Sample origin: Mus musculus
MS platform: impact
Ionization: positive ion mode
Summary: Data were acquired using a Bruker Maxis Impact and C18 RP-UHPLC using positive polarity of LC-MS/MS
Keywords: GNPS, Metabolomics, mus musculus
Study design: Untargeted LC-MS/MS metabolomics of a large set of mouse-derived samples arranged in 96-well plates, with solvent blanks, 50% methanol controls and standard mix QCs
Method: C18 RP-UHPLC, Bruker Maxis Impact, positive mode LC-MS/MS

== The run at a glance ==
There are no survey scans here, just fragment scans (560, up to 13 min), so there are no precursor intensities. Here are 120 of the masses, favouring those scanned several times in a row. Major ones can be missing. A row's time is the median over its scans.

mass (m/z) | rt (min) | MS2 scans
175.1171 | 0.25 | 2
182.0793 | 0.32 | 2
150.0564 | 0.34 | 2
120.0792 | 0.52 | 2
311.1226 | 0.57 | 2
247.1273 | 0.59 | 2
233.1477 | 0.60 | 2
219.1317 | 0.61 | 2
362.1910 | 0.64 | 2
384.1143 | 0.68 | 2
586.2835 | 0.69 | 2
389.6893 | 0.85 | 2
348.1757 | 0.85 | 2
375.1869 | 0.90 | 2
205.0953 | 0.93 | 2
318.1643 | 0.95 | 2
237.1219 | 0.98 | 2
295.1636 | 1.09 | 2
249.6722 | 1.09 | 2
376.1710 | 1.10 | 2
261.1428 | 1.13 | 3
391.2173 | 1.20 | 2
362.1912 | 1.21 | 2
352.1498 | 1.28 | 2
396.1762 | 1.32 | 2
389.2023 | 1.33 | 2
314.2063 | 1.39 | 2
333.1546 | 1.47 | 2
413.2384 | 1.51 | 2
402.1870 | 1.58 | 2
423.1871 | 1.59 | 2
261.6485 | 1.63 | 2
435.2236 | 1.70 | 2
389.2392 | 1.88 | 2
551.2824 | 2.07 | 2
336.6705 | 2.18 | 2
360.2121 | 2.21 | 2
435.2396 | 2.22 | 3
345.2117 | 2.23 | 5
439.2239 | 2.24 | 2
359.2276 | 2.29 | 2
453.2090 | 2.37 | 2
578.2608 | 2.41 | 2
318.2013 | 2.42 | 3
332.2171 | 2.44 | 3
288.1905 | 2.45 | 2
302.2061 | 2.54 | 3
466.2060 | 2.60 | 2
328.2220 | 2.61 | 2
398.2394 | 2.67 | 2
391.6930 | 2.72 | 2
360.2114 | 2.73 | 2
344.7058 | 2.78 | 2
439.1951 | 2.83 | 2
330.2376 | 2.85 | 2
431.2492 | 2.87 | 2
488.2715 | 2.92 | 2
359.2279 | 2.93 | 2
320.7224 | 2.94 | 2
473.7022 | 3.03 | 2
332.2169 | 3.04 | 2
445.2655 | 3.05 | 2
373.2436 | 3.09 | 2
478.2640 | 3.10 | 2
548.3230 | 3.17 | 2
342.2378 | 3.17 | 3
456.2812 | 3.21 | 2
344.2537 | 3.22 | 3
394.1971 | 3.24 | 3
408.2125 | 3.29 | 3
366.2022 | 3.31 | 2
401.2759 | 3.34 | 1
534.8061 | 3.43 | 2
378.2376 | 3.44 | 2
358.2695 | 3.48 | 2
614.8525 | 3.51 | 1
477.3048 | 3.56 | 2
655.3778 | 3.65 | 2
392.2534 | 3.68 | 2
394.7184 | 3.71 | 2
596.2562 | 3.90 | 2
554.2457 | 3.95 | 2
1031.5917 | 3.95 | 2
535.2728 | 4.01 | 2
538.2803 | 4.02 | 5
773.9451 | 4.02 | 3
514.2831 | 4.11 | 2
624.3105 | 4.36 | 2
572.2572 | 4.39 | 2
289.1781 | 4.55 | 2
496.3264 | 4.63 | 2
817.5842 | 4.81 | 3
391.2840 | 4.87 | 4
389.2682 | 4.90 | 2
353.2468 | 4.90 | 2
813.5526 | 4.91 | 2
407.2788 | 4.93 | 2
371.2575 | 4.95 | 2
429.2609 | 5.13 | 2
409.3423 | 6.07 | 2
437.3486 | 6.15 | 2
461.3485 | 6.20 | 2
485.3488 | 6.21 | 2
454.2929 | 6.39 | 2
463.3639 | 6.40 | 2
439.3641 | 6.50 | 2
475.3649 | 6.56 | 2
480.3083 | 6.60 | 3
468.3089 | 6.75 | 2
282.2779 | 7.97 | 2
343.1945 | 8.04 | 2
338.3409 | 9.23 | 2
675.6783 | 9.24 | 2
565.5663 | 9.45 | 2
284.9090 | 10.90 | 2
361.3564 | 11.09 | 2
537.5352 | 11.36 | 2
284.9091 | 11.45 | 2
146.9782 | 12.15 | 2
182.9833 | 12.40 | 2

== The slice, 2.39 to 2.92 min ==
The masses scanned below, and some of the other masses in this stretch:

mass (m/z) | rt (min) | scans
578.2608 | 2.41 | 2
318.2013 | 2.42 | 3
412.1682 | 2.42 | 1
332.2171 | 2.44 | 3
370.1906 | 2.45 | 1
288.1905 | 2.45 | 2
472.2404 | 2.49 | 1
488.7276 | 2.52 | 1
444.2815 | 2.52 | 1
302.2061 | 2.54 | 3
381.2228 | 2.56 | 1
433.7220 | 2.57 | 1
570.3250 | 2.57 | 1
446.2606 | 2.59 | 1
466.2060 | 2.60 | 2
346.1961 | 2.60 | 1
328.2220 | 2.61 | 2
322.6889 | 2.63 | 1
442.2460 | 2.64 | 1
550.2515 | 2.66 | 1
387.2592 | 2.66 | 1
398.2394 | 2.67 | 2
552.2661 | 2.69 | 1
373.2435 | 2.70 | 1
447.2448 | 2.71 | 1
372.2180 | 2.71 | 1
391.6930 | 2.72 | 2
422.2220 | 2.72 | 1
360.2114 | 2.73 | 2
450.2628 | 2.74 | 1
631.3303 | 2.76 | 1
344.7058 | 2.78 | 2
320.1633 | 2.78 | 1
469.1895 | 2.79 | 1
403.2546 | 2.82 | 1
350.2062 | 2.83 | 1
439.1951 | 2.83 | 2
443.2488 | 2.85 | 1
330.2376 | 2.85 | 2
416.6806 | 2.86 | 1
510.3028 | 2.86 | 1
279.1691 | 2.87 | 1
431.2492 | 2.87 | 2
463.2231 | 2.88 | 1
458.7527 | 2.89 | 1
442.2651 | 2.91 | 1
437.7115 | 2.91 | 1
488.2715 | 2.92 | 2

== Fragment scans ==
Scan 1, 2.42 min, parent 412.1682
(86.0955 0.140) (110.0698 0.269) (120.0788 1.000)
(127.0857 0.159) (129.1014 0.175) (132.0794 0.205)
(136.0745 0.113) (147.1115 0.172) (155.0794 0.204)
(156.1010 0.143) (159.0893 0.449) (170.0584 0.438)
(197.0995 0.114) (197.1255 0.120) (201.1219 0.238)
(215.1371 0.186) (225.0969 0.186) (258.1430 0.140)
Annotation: Fragments with one fitting formula: 156.1010 C8H14NO2+, 132.0794 C9H10N+, 129.1014 C6H13N2O+, 86.0955 C5H12N+. No formula scored well. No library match.

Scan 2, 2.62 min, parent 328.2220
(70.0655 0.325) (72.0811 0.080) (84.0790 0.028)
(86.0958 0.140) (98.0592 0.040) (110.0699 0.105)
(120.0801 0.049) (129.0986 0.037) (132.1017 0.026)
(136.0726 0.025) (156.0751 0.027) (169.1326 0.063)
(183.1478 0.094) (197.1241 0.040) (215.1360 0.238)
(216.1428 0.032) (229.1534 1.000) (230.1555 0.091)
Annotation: Fragment formulas: 229.1534 C11H21N2O3+, 215.1360 C10H19N2O3+, 70.0655 C4H8N+. Tentatively CCC(C)C(NC(=O)C1CCCN1C(=O)C(N)C(C)C)C(=O)O or a related isomer (C16H29N3O4, [M+H]+). (p = 0.52).
Structure candidates for C16H29N3O4 [M+H]+, most likely first: CCC(C)C(NC(=O)C1CCCN1C(=O)C(N)C(C)C)C(=O)O, p=32%; Diprotin B, CC(C)CC(NC(=O)C1CCCN1C(=O)C(N)C(C)C)C(=O)O, p=21%; Ile-Pro-Val, CCC(C)C(N)C(=O)N1CCCC1C(=O)NC(C(=O)O)C(C)C, p=4%; other, p=43%

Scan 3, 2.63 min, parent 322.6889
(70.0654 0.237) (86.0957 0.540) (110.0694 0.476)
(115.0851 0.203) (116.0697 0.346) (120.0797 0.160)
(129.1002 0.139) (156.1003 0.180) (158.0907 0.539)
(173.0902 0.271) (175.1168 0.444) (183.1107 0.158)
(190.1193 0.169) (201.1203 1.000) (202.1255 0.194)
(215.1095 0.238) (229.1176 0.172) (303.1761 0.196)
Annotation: Fragments with one fitting formula: 116.0697 C5H10NO2+, 115.0851 C5H11N2O+, 86.0957 C5H12N+, 70.0654 C4H8N+. No formula scored well. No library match.

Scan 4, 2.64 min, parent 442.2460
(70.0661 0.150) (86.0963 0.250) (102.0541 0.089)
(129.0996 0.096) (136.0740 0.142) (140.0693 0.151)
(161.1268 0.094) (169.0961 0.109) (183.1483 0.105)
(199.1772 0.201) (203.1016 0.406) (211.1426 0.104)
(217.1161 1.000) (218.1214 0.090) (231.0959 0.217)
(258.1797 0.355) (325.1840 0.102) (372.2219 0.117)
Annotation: Fragments with one fitting formula: 102.0541 C4H8NO2+, 86.0963 C5H12N+. No formula scored well. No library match.

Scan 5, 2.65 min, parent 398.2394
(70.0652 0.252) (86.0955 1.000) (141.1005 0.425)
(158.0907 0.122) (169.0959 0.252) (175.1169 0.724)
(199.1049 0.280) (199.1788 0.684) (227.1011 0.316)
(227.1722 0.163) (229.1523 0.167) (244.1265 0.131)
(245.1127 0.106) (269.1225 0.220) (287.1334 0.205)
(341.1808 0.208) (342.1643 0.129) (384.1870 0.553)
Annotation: Fragments with one fitting formula: 86.0955 C5H12N+, 70.0652 C4H8N+. No formula scored well. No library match.

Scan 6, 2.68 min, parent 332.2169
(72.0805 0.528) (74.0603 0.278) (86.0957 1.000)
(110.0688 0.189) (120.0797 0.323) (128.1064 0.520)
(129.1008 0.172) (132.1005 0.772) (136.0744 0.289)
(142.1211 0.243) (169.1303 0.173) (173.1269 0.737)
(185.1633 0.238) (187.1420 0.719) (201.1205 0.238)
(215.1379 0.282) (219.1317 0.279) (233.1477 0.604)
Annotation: Peaks explained: 173.1269 C8H17N2O2+, 132.1005 C6H14NO2+, 86.0957 C5H12N+. C15H30N3O5+; most likely C15H29N3O5 as [M+H]+. No structure assigned. (p = 0.99).
Structure candidates for C15H29N3O5 [M+H]+, most likely first: Thr-Val-Leu, CC(C)CC(NC(=O)C(NC(=O)C(N)C(C)O)C(C)C)C(=O)O, p=10%; Val-Thr-Ile, CCC(C)C(NC(=O)C(NC(=O)C(N)C(C)C)C(C)O)C(=O)O, p=7%; Thr-Val-Ile, CCC(C)C(NC(=O)C(NC(=O)C(N)C(C)O)C(C)C)C(=O)O, p=4%; other, p=79%

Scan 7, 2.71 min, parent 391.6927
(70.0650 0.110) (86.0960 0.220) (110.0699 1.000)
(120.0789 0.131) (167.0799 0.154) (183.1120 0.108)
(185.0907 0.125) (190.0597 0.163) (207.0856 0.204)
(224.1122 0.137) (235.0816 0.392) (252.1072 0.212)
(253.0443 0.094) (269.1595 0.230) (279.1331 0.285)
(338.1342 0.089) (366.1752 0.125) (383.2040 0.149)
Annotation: Fragments with one fitting formula: 86.0960 C5H12N+, 70.0650 C4H8N+. No formula scored well. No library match.

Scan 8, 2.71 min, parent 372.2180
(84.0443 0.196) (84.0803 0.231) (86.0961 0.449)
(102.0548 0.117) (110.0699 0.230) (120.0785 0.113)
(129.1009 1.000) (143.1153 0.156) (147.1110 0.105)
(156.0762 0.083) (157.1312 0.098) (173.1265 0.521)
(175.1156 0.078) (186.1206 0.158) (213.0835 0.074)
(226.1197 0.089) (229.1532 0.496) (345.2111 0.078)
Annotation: Fragments with one fitting formula: 102.0548 C4H8NO2+, 86.0961 C5H12N+, 84.0803 C5H10N+, 84.0443 C4H6NO+. No formula scored well. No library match.

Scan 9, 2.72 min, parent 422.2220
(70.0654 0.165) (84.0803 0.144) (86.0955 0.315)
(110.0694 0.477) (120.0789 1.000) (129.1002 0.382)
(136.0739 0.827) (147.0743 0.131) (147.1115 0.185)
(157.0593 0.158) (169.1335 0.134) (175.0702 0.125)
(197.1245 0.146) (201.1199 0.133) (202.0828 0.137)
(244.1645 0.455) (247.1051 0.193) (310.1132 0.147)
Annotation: Fragments with one fitting formula: 147.0743 C5H11N2O3+, 86.0955 C5H12N+, 84.0803 C5H10N+, 70.0654 C4H8N+. No formula scored well. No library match.

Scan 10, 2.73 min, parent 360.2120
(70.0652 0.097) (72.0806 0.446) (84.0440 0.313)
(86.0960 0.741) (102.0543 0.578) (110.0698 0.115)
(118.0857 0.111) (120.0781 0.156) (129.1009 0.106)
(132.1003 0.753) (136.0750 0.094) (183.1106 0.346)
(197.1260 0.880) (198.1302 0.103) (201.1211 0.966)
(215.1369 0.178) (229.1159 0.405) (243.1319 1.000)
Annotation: Fragments: 243.1319 C11H19N2O4+, 201.1211 C9H17N2O3+, 197.1260 C10H17N2O2+, 132.1003 C6H14NO2+, 102.0543 C4H8NO2+, 86.0960 C5H12N+. C16H30N3O6+; most likely C16H29N3O6 as [M+H]+. No structure assigned. (p = 0.99).
Structure candidates for C16H29N3O6 [M+H]+, most likely first: Val-Glu-Leu, CC(C)CC(NC(=O)C(CCC(=O)O)NC(=O)C(N)C(C)C)C(=O)O, p=11%; Glu-Leu-Val, CC(C)CC(NC(=O)C(N)CCC(=O)O)C(=O)NC(C(=O)O)C(C)C, p=6%; Val-Glu-Ile, CCC(C)C(NC(=O)C(CCC(=O)O)NC(=O)C(N)C(C)C)C(=O)O, p=6%; Glu-Val-Leu, CC(C)CC(NC(=O)C(NC(=O)C(N)CCC(=O)O)C(C)C)C(=O)O, p=4%; Glu-Ile-Val, CCC(C)C(NC(=O)C(N)CCC(=O)O)C(=O)NC(C(=O)O)C(C)C, p=3%; other, p=70%

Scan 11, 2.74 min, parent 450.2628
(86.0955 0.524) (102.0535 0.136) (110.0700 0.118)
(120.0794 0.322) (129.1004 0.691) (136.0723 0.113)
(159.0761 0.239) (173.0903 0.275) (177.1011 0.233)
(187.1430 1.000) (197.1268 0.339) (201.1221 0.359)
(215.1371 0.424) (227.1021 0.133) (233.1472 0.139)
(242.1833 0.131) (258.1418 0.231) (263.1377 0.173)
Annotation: Fragments with one fitting formula: 102.0535 C4H8NO2+, 86.0955 C5H12N+. No formula scored well. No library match.

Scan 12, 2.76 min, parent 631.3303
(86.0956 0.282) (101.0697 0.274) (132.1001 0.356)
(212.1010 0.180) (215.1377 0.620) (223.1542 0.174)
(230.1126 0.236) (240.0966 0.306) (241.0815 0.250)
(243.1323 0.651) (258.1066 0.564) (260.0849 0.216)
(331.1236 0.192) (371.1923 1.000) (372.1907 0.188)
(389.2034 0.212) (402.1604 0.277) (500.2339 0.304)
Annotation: Fragments with one fitting formula: 101.0697 C4H9N2O+, 86.0956 C5H12N+. No formula scored well. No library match.

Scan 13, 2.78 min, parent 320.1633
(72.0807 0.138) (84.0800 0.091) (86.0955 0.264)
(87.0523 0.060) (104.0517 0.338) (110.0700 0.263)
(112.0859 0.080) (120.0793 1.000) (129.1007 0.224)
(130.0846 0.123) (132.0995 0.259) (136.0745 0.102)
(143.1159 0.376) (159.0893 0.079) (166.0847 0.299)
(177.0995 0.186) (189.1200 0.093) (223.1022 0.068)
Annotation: C13H26N3O4S+; most likely C13H25N3O4S as [M+H]+. No structure assigned. A better scan would help confirm this. (p = 0.89)

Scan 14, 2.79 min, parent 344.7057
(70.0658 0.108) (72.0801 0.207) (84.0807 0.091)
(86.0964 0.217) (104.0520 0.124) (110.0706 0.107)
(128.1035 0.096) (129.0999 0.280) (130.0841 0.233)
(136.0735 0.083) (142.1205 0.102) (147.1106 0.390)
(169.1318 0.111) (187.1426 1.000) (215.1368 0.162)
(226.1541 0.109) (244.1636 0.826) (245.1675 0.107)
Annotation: Fragments with one fitting formula: 86.0964 C5H12N+, 84.0807 C5H10N+, 72.0801 C4H10N+. No formula scored well. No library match.

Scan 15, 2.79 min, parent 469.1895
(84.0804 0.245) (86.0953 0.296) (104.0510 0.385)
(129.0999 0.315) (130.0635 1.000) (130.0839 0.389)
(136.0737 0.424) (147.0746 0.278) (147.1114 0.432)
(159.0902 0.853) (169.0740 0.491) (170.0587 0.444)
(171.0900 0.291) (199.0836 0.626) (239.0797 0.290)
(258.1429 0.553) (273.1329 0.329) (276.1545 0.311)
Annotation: Fragments with one fitting formula: 130.0635 C9H8N+, 86.0953 C5H12N+, 84.0804 C5H10N+. Ranked ion formulas (unconfirmed): C24H29N4O4S+, score 0.46; C20H29N4O9+, score 0.12. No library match.

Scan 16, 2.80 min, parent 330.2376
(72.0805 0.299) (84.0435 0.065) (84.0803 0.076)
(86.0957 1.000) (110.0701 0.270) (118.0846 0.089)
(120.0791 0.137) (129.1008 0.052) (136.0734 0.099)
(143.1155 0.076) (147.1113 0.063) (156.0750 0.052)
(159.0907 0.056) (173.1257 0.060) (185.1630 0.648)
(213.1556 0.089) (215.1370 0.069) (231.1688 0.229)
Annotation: Fragments: 185.1630 C10H21N2O+, 110.0701 C5H8N3+, 86.0957 C5H12N+, 72.0805 C4H10N+. C16H32N3O4+; most likely C16H31N3O4 as [M+H]+. No structure assigned. (p = 0.95).
Structure candidates for C16H31N3O4 [M+H]+, most likely first: Leu-Val-Val, CC(C)CC(N)C(=O)NC(C(=O)NC(C(=O)O)C(C)C)C(C)C, p=11%; Ile-Val-Val, CCC(C)C(N)C(=O)NC(C(=O)NC(C(=O)O)C(C)C)C(C)C, p=5%; Val-Ile-Val, CCC(C)C(NC(=O)C(N)C(C)C)C(=O)NC(C(=O)O)C(C)C, p=5%; Val-Leu-Val, CC(C)CC(NC(=O)C(N)C(C)C)C(=O)NC(C(=O)O)C(C)C, p=3%; other, p=76%

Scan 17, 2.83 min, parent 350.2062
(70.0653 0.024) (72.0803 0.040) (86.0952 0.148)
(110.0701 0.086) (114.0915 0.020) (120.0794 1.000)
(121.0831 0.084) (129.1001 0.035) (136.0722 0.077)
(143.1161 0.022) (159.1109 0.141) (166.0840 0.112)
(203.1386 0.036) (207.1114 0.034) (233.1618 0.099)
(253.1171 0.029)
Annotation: C18H28N3O4+; most likely C18H27N3O4 as [M+H]+. No structure assigned. (p = 0.99).
Structure candidates for C18H27N3O4 [M+H]+, most likely first: Phe-Leu-Ala, CC(C)CC(NC(=O)C(N)Cc1ccccc1)C(=O)NC(C)C(=O)O, p=14%; Phe-Ala-Ile, CCC(C)C(NC(=O)C(C)NC(=O)C(N)Cc1ccccc1)C(=O)O, p=7%; Phe-Ile-Ala, CCC(C)C(NC(=O)C(N)Cc1ccccc1)C(=O)NC(C)C(=O)O, p=6%; other, p=73%

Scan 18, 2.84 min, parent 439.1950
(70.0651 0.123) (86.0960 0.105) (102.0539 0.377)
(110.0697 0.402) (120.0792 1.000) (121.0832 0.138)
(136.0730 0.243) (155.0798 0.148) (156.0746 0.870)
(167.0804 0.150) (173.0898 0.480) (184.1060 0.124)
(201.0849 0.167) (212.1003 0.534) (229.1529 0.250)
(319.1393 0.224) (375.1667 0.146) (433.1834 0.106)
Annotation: Fragments with one fitting formula: 102.0539 C4H8NO2+, 86.0960 C5H12N+, 70.0651 C4H8N+. No formula scored well. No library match.

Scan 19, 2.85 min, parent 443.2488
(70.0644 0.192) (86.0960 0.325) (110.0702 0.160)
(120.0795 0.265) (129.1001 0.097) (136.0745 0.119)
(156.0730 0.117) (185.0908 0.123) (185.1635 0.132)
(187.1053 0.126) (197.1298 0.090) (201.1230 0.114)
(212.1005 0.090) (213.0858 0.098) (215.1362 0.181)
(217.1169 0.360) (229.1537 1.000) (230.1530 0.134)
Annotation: Fragment formulas: 229.1537 C11H21N2O3+, 217.1169 C9H17N2O4+, 86.0960 C5H12N+. C20H35N4O7+; most likely C20H34N4O7 as [M+H]+. No structure assigned. (p = 0.89).
Structure candidates for C20H34N4O7 [M+H]+, most likely first: CCC(C)C(NC(=O)C1CCCN1C(=O)C(CC(=O)O)NC(=O)C(N)C(C)C)C(=O)O (in silico), p=7%; CC(C)CC(NC(=O)C1CCCN1C(=O)C(CC(=O)O)NC(=O)C(N)C(C)C)C(=O)O (in silico), p=6%; other, p=87%

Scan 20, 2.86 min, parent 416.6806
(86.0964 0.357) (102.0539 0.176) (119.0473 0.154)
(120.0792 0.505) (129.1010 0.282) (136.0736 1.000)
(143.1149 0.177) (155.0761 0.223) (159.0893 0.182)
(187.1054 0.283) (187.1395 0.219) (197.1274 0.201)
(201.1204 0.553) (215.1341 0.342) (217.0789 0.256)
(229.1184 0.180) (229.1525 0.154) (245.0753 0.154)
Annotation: Fragments with one fitting formula: 102.0539 C4H8NO2+, 86.0964 C5H12N+. No formula scored well. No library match.

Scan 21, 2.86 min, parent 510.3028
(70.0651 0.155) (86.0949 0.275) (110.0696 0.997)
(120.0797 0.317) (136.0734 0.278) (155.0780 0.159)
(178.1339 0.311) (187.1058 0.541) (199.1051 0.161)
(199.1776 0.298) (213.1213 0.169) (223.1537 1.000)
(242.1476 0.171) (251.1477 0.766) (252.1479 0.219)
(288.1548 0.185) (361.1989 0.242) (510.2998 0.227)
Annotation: Peaks explained: 223.1537 C11H19N4O+, 187.1058 C8H15N2O3+, 110.0696 C5H8N3+. C23H40N7O6+; most likely C23H39N7O6 as [M+H]+. No structure assigned. (p = 0.83)

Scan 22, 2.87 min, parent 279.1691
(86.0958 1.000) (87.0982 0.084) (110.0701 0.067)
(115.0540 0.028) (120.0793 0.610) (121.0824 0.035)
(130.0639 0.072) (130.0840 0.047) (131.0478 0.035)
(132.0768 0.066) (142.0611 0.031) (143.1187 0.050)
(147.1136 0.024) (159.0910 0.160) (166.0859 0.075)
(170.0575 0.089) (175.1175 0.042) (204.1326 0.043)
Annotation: Peaks explained: 159.0910 C10H11N2+, 130.0840 C6H12NO2+, 86.0958 C5H12N+. Tentative: H-Leu-Phe-OH (C15H22N2O3, [M+H]+), c1(CC(NC(=O)C(N)CC(C)C)C(=O)O)ccccc1, or a close isomer.

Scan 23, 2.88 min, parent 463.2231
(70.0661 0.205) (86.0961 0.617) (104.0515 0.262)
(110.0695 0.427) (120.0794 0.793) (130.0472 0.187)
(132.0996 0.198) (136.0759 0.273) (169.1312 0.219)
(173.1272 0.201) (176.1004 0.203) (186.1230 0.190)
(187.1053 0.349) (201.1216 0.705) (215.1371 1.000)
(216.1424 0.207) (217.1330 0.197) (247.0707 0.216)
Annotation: Fragments with one fitting formula: 86.0961 C5H12N+. No formula scored well. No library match.

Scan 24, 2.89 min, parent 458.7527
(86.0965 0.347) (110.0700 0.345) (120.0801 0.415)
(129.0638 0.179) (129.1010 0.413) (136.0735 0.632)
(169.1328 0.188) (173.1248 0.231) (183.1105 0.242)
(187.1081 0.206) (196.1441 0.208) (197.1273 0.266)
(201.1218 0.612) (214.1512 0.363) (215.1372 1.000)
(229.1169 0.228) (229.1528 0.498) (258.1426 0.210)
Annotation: Fragments with one fitting formula: 169.1328 C9H17N2O+, 86.0965 C5H12N+. No formula scored well. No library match.

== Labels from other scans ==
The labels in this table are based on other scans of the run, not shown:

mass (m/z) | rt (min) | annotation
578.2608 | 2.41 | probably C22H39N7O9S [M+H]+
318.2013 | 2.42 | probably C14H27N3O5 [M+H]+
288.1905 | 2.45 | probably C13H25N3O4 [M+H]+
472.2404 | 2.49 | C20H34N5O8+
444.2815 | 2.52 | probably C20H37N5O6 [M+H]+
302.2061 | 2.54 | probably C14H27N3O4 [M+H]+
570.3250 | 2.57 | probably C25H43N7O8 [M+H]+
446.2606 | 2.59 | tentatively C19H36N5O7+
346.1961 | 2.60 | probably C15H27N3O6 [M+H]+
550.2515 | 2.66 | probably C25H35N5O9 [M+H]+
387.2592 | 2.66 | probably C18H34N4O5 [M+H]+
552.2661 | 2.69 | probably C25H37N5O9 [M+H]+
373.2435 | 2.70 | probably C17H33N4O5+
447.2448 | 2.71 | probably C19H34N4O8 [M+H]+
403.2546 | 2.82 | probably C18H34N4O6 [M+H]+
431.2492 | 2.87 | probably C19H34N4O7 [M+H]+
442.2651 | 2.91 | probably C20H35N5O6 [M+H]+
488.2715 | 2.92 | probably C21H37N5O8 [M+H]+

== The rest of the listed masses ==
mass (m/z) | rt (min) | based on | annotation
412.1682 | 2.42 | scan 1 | unknown
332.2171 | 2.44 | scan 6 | probably C15H29N3O5 [M+H]+
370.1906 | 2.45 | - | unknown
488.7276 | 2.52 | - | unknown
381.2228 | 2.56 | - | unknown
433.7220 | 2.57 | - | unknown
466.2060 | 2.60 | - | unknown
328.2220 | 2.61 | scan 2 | tentatively CCC(C)C(NC(=O)C1CCCN1C(=O)C(N)C(C)C)C(=O)O or an isomer, C16H29N3O4 [M+H]+
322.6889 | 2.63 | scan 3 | unknown
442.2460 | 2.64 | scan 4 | unknown
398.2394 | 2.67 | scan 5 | unknown
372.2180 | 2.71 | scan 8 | unknown
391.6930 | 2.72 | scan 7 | unknown
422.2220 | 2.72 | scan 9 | unknown
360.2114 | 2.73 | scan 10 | probably C16H29N3O6 [M+H]+
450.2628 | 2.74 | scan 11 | unknown
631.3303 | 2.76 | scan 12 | unknown
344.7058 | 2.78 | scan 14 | unknown
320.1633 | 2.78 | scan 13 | probably C13H25N3O4S [M+H]+
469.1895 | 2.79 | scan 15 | unknown
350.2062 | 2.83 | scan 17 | probably C18H27N3O4 [M+H]+
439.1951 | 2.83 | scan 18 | unknown
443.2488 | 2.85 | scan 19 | probably C20H34N4O7 [M+H]+
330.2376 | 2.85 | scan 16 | probably C16H31N3O4 [M+H]+
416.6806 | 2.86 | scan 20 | unknown
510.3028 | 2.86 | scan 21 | probably C23H39N7O6 [M+H]+
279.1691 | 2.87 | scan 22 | tentatively H-Leu-Phe-OH or an isomer, C15H22N2O3 [M+H]+
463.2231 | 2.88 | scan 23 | unknown
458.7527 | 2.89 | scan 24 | unknown
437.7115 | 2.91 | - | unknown